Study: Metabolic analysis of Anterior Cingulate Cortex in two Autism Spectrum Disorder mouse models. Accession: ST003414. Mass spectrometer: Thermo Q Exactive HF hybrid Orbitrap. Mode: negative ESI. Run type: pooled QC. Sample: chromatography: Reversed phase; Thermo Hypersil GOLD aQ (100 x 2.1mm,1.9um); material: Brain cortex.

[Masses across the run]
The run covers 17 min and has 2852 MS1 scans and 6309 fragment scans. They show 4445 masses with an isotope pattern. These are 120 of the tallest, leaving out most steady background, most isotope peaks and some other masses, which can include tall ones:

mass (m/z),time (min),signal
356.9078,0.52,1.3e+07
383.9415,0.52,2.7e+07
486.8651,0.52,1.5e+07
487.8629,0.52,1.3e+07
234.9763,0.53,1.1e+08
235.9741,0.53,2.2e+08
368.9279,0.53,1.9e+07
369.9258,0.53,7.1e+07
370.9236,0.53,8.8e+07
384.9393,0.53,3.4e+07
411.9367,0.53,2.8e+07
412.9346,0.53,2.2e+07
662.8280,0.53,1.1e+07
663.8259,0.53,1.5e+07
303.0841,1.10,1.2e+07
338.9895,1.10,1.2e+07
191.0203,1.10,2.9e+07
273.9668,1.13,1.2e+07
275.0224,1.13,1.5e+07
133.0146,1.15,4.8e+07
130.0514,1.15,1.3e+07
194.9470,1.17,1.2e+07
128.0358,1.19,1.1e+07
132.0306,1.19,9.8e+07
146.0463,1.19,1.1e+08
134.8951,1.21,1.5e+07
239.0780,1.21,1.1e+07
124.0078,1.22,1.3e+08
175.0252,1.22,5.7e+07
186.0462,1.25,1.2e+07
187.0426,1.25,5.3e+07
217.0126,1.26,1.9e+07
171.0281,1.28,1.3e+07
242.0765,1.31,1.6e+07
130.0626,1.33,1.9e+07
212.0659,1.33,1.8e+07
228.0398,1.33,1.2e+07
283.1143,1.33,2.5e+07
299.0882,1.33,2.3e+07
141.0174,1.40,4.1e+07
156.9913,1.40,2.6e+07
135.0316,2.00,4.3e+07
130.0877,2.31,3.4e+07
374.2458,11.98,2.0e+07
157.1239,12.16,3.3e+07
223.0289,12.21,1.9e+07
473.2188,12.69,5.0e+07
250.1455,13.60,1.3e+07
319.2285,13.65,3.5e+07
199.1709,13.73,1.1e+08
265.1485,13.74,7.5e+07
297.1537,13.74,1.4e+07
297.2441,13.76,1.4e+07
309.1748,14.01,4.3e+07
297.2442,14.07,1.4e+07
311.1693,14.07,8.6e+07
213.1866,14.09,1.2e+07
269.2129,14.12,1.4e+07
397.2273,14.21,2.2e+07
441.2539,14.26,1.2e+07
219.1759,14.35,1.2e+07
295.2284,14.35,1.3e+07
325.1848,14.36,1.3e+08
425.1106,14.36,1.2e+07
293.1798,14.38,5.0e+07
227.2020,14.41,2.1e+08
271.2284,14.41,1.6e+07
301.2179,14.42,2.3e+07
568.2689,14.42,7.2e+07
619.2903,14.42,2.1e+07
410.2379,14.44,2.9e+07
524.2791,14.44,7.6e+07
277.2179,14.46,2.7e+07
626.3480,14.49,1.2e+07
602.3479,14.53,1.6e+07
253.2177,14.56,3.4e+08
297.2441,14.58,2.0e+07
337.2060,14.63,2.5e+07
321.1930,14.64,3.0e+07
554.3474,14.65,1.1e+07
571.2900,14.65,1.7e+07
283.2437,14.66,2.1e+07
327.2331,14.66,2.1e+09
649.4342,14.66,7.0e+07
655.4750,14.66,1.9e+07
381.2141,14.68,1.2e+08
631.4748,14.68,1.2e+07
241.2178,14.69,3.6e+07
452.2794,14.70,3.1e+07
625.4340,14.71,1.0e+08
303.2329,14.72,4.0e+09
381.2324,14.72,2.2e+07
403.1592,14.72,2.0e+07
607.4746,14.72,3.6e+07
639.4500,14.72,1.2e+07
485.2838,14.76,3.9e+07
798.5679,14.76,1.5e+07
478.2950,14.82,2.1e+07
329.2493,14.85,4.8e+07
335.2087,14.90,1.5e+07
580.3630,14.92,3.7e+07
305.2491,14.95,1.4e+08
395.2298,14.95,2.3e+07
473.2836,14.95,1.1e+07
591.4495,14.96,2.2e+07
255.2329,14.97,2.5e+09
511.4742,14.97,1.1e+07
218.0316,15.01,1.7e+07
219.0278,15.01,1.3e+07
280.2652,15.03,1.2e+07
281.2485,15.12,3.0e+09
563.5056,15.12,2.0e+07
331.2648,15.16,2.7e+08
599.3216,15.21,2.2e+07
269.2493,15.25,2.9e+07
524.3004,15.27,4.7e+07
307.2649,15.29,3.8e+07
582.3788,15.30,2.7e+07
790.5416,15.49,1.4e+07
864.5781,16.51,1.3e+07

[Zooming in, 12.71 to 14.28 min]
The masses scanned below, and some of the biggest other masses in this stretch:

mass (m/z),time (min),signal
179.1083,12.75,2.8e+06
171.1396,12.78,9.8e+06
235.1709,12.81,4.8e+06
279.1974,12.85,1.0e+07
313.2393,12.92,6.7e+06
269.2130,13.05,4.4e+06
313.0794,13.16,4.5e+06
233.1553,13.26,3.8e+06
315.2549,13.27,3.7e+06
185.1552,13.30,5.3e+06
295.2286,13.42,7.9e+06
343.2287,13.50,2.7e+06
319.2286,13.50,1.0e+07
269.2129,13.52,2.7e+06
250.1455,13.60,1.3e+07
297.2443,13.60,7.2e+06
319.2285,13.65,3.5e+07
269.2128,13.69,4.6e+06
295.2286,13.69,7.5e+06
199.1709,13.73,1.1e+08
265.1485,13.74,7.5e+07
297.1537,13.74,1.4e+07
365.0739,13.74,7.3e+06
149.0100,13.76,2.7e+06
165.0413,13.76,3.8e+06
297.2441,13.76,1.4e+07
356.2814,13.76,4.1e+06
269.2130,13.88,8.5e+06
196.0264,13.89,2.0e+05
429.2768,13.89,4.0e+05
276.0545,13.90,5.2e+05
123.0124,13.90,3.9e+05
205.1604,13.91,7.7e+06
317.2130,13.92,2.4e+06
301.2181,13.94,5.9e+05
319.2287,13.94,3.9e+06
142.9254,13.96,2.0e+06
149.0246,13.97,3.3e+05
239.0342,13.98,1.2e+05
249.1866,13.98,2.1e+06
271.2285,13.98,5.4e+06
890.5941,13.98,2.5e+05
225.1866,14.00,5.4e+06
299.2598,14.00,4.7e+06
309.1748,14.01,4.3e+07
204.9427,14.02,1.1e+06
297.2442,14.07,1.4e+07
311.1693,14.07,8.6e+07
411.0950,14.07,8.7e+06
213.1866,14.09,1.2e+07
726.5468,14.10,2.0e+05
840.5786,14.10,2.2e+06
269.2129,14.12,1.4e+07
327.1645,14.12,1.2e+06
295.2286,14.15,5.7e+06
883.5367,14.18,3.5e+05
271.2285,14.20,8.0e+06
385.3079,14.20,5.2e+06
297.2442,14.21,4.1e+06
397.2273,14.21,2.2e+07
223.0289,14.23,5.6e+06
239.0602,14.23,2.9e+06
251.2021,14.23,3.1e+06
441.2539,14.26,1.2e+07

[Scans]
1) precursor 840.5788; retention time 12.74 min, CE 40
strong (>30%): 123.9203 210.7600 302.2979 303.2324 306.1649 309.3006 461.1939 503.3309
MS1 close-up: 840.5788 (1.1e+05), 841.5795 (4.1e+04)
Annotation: Tentative composition C46H83NO10P-.

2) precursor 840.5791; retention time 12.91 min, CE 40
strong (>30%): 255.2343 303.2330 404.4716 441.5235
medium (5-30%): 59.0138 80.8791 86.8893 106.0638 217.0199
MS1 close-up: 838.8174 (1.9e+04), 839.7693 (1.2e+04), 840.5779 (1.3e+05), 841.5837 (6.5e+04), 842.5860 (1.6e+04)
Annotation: Tentative composition C46H83NO10P-.
Peak formulas, by exact mass: 59.0138: C2H3O2- | 255.2343: C16H31O2- | 303.2330: C20H31O2-

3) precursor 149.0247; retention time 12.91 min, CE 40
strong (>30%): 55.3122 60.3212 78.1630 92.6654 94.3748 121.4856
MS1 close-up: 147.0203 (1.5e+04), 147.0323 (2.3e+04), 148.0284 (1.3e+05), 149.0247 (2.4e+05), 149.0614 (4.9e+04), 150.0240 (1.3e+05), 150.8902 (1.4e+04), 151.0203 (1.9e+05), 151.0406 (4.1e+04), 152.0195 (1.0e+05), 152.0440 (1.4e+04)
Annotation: Tentative composition C8H5O3-. This scan alone may not settle the call. Some main peaks are unassigned, so the spectrum may be mixed.

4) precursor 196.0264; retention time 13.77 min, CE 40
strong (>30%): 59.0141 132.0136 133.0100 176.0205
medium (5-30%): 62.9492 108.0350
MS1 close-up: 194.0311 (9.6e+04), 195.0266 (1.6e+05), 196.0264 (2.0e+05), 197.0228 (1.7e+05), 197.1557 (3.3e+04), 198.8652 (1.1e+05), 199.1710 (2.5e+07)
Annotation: Losses from the precursor: HF to 176.0205. No formula scored well. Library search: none.

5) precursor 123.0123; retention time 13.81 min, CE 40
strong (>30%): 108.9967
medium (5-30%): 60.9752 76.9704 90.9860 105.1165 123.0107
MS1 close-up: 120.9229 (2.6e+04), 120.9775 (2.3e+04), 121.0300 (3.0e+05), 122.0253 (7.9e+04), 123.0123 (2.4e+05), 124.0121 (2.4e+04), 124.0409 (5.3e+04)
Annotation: Tentative composition C3H7O3S-. Confidence 0.63.
Peak formulas, by exact mass: 60.9752: CHOS- loss of C2H6O2 | 76.9704: CHO2S- loss of C2H6O | 90.9860: C2H3O2S- loss of CH4O | 108.9967: C2H5O3S- loss of CH2

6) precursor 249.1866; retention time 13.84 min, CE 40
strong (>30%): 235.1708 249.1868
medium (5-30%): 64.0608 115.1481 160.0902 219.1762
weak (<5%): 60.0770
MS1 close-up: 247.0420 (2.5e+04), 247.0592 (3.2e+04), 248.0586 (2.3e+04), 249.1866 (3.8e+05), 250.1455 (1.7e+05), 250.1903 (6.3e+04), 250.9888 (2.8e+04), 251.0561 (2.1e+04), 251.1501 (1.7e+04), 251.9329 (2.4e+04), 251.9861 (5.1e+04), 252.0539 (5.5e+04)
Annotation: Ion C16H25O2-, likely [M-H]- of C16H26O2; structure open. Confidence 0.98. Class: Benzene and substituted derivatives.
Possible structures for C16H26O2 [M-H]- (probability): 2,6-ditert-butyl-4-(methoxymethyl)phenol, COCc1cc(C(C)(C)C)c(O)c(C(C)(C)C)c1 (0.24) | 4-(methoxymethyl)-2,6-bis(2-methylpropyl)phenol, COCc1cc(CC(C)C)c(O)c(CC(C)C)c1 (0.06) | Cc1cc(C(C)(C)CC(C)(C)C)cc(CO)c1O (0.06) | 2,6-di(butan-2-yl)-4-(methoxymethyl)phenol, CCC(C)c1cc(COC)cc(C(C)CC)c1O (0.04) | not listed (0.60)
Peak formulas, by exact mass: 160.0902: C11H12O-• | 219.1762: C15H23O- loss of CH2O | 235.1708: C15H23O2- loss of CH2 | 249.1868: precursor

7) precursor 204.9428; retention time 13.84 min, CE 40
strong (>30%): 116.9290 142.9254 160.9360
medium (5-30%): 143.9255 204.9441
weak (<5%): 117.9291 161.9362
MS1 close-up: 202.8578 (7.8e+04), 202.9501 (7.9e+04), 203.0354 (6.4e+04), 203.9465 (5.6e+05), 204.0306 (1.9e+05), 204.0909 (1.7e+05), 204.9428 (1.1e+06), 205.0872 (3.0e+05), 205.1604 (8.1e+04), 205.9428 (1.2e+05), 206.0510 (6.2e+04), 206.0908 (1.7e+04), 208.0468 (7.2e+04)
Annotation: Likely inorganic or metal-containing ion. Confidence 0.80.

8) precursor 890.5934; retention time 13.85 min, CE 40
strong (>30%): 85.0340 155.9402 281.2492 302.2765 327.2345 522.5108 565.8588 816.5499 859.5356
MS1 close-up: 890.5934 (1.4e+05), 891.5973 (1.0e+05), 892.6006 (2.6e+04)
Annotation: Tentative composition C50H85NO10P-.

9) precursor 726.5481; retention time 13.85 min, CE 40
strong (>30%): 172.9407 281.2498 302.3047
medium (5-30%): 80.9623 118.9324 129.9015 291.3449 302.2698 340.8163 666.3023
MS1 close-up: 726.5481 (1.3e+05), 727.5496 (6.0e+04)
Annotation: Tentative composition C41H77NO7P-. This scan alone may not settle the call.

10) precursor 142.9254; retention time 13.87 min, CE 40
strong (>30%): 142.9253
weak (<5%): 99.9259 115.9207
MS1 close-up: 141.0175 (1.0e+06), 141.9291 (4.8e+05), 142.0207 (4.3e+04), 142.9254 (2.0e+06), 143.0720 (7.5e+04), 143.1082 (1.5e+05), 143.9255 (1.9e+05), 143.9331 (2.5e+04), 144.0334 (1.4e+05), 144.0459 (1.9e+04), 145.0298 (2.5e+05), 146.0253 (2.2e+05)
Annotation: Tentative composition C3BrN2-.

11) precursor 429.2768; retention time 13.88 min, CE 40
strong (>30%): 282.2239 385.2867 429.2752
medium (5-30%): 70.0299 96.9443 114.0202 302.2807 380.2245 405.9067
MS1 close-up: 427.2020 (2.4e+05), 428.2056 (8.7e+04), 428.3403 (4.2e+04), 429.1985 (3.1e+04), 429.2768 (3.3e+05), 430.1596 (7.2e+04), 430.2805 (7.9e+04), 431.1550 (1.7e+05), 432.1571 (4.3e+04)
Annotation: Tentative composition C25H37N2O4-. Confidence 0.63.
Possible structures for C25H38N2O4 [M-H]- (probability): CC(NC(=O)CON=C1C=C2CCC3C(CCC4(C)C(C)CCC34)C2(C)CC1)C(=O)O (in silico) (0.15) | not listed (0.85)
Peak formulas, by exact mass: 70.0299: C3H4NO- | 114.0202: C4H4NO3- | 282.2239: C20H28N- | 380.2245: C24H30NO3- | 385.2867: C24H37N2O2- loss of CO2 | 429.2752: precursor

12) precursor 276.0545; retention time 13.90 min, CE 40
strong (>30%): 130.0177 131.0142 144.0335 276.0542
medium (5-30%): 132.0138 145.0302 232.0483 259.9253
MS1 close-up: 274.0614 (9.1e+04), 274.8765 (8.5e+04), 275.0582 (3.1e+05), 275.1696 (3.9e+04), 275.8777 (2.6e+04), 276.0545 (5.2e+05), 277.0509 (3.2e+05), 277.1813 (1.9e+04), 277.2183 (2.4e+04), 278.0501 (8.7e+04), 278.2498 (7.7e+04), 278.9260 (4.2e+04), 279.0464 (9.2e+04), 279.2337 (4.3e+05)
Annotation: Tentative formulas, best first: C13H11ClN3O2-, score 0.11. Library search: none.

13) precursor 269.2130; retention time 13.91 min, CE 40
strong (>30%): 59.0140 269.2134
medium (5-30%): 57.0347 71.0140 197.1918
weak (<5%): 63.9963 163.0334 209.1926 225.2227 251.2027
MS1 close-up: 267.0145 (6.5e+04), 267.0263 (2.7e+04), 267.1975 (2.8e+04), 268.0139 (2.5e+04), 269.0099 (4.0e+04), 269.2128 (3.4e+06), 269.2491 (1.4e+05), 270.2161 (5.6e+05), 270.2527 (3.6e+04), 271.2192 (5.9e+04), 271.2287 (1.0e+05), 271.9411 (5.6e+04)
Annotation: Ion formula C16H29O3-; adduct and structure open. Confidence 1.00.
Peak formulas, by exact mass: 57.0347: C3H5O- | 59.0140: C2H3O2- | 71.0140: C3H3O2- | 197.1918: C13H25O- loss of C3H4O2 | 225.2227: C15H29O- loss of CO2 | 251.2027: C16H27O2- loss of H2O | 269.2134: precursor

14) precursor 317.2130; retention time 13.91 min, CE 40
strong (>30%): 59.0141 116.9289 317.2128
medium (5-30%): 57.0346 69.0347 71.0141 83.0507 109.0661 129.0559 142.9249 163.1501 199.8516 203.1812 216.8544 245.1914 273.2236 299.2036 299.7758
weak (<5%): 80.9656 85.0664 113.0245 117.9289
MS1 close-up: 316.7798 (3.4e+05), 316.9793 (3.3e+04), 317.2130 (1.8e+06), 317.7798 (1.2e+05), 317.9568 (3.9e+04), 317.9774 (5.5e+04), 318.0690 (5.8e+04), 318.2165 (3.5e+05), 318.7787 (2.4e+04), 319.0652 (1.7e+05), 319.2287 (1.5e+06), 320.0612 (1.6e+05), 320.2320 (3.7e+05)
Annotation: Likely the lipid FA 20:5;O (C20H30O3, [M-H]-). Confidence 0.81.
Peak formulas, by exact mass: 57.0346: C3H5O- | 59.0141: C2H3O2- | 69.0347: C4H5O- | 71.0141: C3H3O2- | 83.0507: C5H7O- | 85.0664: C5H9O- | 109.0661: C7H9O- | 113.0245: C5H5O3- | 129.0559: C6H9O3- | 163.1501: C12H19- | 203.1812: C15H23- | 245.1914: C17H25O- loss of C3H4O2 | 273.2236: C19H29O- loss of CO2 | 317.2128: precursor

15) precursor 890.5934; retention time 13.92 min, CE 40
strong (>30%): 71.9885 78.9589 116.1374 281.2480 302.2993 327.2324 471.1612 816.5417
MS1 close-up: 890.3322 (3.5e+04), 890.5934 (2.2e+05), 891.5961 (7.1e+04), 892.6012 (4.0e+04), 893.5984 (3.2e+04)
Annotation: Ion formula C50H85NO10P-; adduct and structure open. This scan alone may not settle the call.

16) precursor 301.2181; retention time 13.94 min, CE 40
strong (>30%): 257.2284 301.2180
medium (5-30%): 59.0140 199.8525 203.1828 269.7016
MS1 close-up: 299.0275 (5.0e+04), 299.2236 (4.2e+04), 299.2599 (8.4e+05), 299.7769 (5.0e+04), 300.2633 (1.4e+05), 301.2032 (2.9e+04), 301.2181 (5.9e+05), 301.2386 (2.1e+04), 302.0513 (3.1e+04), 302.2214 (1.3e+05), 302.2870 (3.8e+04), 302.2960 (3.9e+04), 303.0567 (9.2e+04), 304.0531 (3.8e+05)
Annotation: Ion C20H29O2-, likely [M-H]- of C20H30O2; structure open. Confidence 0.97.
Peak formulas, by exact mass: 59.0140: C2H3O2- | 257.2284: C19H29- loss of CO2 | 301.2180: precursor

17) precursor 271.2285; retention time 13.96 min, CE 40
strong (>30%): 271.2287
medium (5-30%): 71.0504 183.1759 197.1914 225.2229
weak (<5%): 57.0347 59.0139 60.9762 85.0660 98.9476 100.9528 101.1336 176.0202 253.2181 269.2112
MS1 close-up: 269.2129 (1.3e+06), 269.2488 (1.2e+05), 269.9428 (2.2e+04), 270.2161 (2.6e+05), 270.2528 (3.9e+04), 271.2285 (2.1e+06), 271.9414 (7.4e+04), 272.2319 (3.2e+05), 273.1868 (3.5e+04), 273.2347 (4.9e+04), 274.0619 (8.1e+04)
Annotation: Ion formula C16H31O3-; adduct and structure open. Confidence 1.00.
Peak formulas, by exact mass: 57.0347: C3H5O- | 59.0139: C2H3O2- | 71.0504: C4H7O- | 85.0660: C5H9O- | 101.1336: C7H17- | 183.1759: C12H23O- loss of C4H8O2 | 197.1914: C13H25O- loss of C3H6O2 | 225.2229: C15H29O- loss of CH2O2 | 253.2181: C16H29O2- loss of H2O | 271.2287: precursor

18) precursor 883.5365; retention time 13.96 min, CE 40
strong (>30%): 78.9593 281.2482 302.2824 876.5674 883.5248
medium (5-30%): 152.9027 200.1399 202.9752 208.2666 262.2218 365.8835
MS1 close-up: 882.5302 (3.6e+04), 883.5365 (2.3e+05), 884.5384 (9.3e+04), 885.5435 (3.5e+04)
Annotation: Tentative composition C47H80O13P-.

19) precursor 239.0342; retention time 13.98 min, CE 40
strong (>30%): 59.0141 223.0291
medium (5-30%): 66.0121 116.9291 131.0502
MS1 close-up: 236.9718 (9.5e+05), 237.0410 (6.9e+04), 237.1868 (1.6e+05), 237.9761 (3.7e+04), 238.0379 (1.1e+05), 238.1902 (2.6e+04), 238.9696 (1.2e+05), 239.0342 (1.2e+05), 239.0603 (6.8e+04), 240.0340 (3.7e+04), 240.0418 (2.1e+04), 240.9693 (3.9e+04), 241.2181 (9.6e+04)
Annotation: No formula scored well. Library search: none. The spectrum may be mixed.

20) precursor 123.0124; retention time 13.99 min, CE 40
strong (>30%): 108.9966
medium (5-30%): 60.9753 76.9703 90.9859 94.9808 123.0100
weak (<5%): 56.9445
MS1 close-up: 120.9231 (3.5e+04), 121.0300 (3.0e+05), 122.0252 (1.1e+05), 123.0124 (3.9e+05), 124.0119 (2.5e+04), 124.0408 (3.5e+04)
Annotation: Tentative composition C3H7O3S-. Confidence 0.63.
Peak formulas, by exact mass: 60.9753: CHOS- loss of C2H6O2 | 76.9703: CHO2S- loss of C2H6O | 90.9859: C2H3O2S- loss of CH4O | 94.9808: CH3O3S- loss of C2H4 | 108.9966: C2H5O3S- loss of CH2

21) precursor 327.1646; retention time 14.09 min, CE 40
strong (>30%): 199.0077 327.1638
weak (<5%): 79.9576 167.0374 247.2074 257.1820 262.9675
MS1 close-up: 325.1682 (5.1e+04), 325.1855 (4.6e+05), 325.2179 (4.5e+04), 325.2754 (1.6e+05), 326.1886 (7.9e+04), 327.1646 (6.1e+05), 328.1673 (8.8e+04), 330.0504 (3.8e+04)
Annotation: Ion C17H27O4S-, likely [M-H]- of C17H28O4S; structure open. Confidence 0.96.
Peak formulas, by exact mass: 199.0077: C8H7O4S- | 247.2074: C17H27O- loss of SO3 | 327.1638: precursor

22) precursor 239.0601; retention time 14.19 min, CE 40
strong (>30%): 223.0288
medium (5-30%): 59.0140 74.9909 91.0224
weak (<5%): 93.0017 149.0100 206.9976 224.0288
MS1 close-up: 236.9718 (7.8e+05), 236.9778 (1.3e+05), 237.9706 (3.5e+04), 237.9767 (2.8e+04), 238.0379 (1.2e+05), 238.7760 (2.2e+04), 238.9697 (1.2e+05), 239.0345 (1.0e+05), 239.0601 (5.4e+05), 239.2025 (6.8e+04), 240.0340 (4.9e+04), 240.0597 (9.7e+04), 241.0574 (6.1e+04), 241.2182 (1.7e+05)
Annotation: Ion C8H15O6S-; neutral C8H16O6S, RDBE 1; structure open.
Peak formulas, by exact mass: 59.0140: C2H3O2- | 74.9909: C2H3OS- | 91.0224: C3H7OS- | 149.0100: C4H5O6- loss of C4H10S | 223.0288: C7H11O6S- loss of CH4

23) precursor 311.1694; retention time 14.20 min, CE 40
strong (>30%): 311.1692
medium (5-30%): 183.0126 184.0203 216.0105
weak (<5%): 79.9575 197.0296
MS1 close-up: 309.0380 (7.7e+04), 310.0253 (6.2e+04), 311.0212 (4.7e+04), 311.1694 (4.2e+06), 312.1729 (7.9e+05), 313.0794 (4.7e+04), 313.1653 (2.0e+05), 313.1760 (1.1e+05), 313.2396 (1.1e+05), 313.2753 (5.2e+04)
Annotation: Ion C17H27O3S-, likely [M-H]- of C17H28O3S; structure open. Confidence 0.98.
Possible structures for C17H28O3S [M-H]- (probability): 4-undecan-3-ylbenzenesulfonic acid, CCCCCCCCC(CC)c1ccc(S(=O)(=O)O)cc1 (0.13) | 4-undecan-6-ylbenzenesulfonic acid, CCCCCC(CCCCC)c1ccc(S(=O)(=O)O)cc1 (0.11) | C11-LAS, CCCCCCC(CCCC)c1ccc(S(=O)(=O)O)cc1 (0.07) | 4-undecan-2-ylbenzenesulfonic acid, CCCCCCCCCC(C)c1ccc(S(=O)(=O)O)cc1 (0.07) | not listed (0.62)
Peak formulas, by exact mass: 183.0126: C8H7O3S- | 184.0203: C8H8O3S-• | 311.1692: precursor

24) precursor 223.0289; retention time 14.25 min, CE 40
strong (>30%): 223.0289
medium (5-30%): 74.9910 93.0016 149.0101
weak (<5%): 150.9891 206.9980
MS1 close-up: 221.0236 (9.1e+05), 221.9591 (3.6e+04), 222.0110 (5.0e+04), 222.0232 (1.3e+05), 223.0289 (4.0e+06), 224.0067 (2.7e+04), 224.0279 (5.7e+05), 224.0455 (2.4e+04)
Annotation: The ion is best explained as C7H11O6S-.
Peak formulas, by exact mass: 74.9910: C2H3OS- | 93.0016: C2H5O2S- | 149.0101: C4H5O6- loss of C3H6S | 206.9980: C6H7O6S- loss of CH4 | 223.0289: precursor

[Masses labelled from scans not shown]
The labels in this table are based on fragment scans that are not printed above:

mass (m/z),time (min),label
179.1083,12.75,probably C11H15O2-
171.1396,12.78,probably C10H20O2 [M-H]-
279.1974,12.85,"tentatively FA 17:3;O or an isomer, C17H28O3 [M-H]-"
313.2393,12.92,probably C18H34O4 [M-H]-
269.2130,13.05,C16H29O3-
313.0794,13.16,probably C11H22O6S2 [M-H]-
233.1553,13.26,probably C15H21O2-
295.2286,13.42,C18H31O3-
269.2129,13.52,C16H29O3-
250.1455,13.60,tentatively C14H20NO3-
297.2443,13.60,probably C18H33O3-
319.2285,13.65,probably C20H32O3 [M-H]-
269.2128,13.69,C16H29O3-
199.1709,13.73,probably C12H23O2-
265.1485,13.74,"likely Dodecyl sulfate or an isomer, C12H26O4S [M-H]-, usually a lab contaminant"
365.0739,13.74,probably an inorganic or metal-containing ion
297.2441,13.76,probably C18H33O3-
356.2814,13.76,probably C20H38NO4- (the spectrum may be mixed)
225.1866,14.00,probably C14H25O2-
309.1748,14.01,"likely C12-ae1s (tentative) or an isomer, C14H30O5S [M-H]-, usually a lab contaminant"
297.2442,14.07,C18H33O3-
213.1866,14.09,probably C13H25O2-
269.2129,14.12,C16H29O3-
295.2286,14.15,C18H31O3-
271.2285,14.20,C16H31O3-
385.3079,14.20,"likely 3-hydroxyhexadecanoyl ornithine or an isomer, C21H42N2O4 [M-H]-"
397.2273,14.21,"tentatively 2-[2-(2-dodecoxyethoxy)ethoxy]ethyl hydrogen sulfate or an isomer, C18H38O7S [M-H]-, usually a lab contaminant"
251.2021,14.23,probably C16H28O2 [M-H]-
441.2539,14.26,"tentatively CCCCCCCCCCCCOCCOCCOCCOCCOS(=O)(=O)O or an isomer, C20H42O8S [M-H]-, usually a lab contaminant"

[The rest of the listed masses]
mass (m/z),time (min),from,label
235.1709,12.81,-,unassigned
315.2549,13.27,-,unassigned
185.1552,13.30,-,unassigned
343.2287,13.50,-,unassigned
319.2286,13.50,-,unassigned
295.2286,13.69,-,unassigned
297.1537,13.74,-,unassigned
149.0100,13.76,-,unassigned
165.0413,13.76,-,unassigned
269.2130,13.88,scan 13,C16H29O3-
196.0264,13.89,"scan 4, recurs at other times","unassigned (perhaps background, or a peak's tail)"
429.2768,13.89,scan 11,tentatively C25H37N2O4-
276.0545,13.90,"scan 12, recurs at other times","unassigned (perhaps background, or a peak's tail)"
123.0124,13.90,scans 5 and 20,tentatively C3H7O3S-
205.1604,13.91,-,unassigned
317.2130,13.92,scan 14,"likely FA 20:5;O, C20H30O3 [M-H]-"
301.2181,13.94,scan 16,probably C20H30O2 [M-H]-
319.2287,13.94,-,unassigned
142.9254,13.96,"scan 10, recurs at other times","tentatively C3BrN2- (perhaps background, or a peak's tail)"
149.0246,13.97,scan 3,tentatively C8H5O3- (the spectrum may be mixed)
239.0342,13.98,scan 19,unassigned
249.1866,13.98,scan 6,probably C16H26O2 [M-H]-
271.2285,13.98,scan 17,C16H31O3-
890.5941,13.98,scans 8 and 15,tentatively C50H85NO10P-
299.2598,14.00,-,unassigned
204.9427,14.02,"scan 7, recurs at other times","probably an inorganic or metal-containing ion (perhaps background, or a peak's tail)"
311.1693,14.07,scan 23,probably C17H28O3S [M-H]-
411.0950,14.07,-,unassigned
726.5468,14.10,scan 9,tentatively C41H77NO7P-
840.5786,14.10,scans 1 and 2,tentatively C46H83NO10P-
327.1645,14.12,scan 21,probably C17H28O4S [M-H]-
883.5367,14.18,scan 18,tentatively C47H80O13P-
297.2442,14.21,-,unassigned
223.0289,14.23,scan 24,C7H11O6S-
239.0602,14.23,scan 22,C8H15O6S-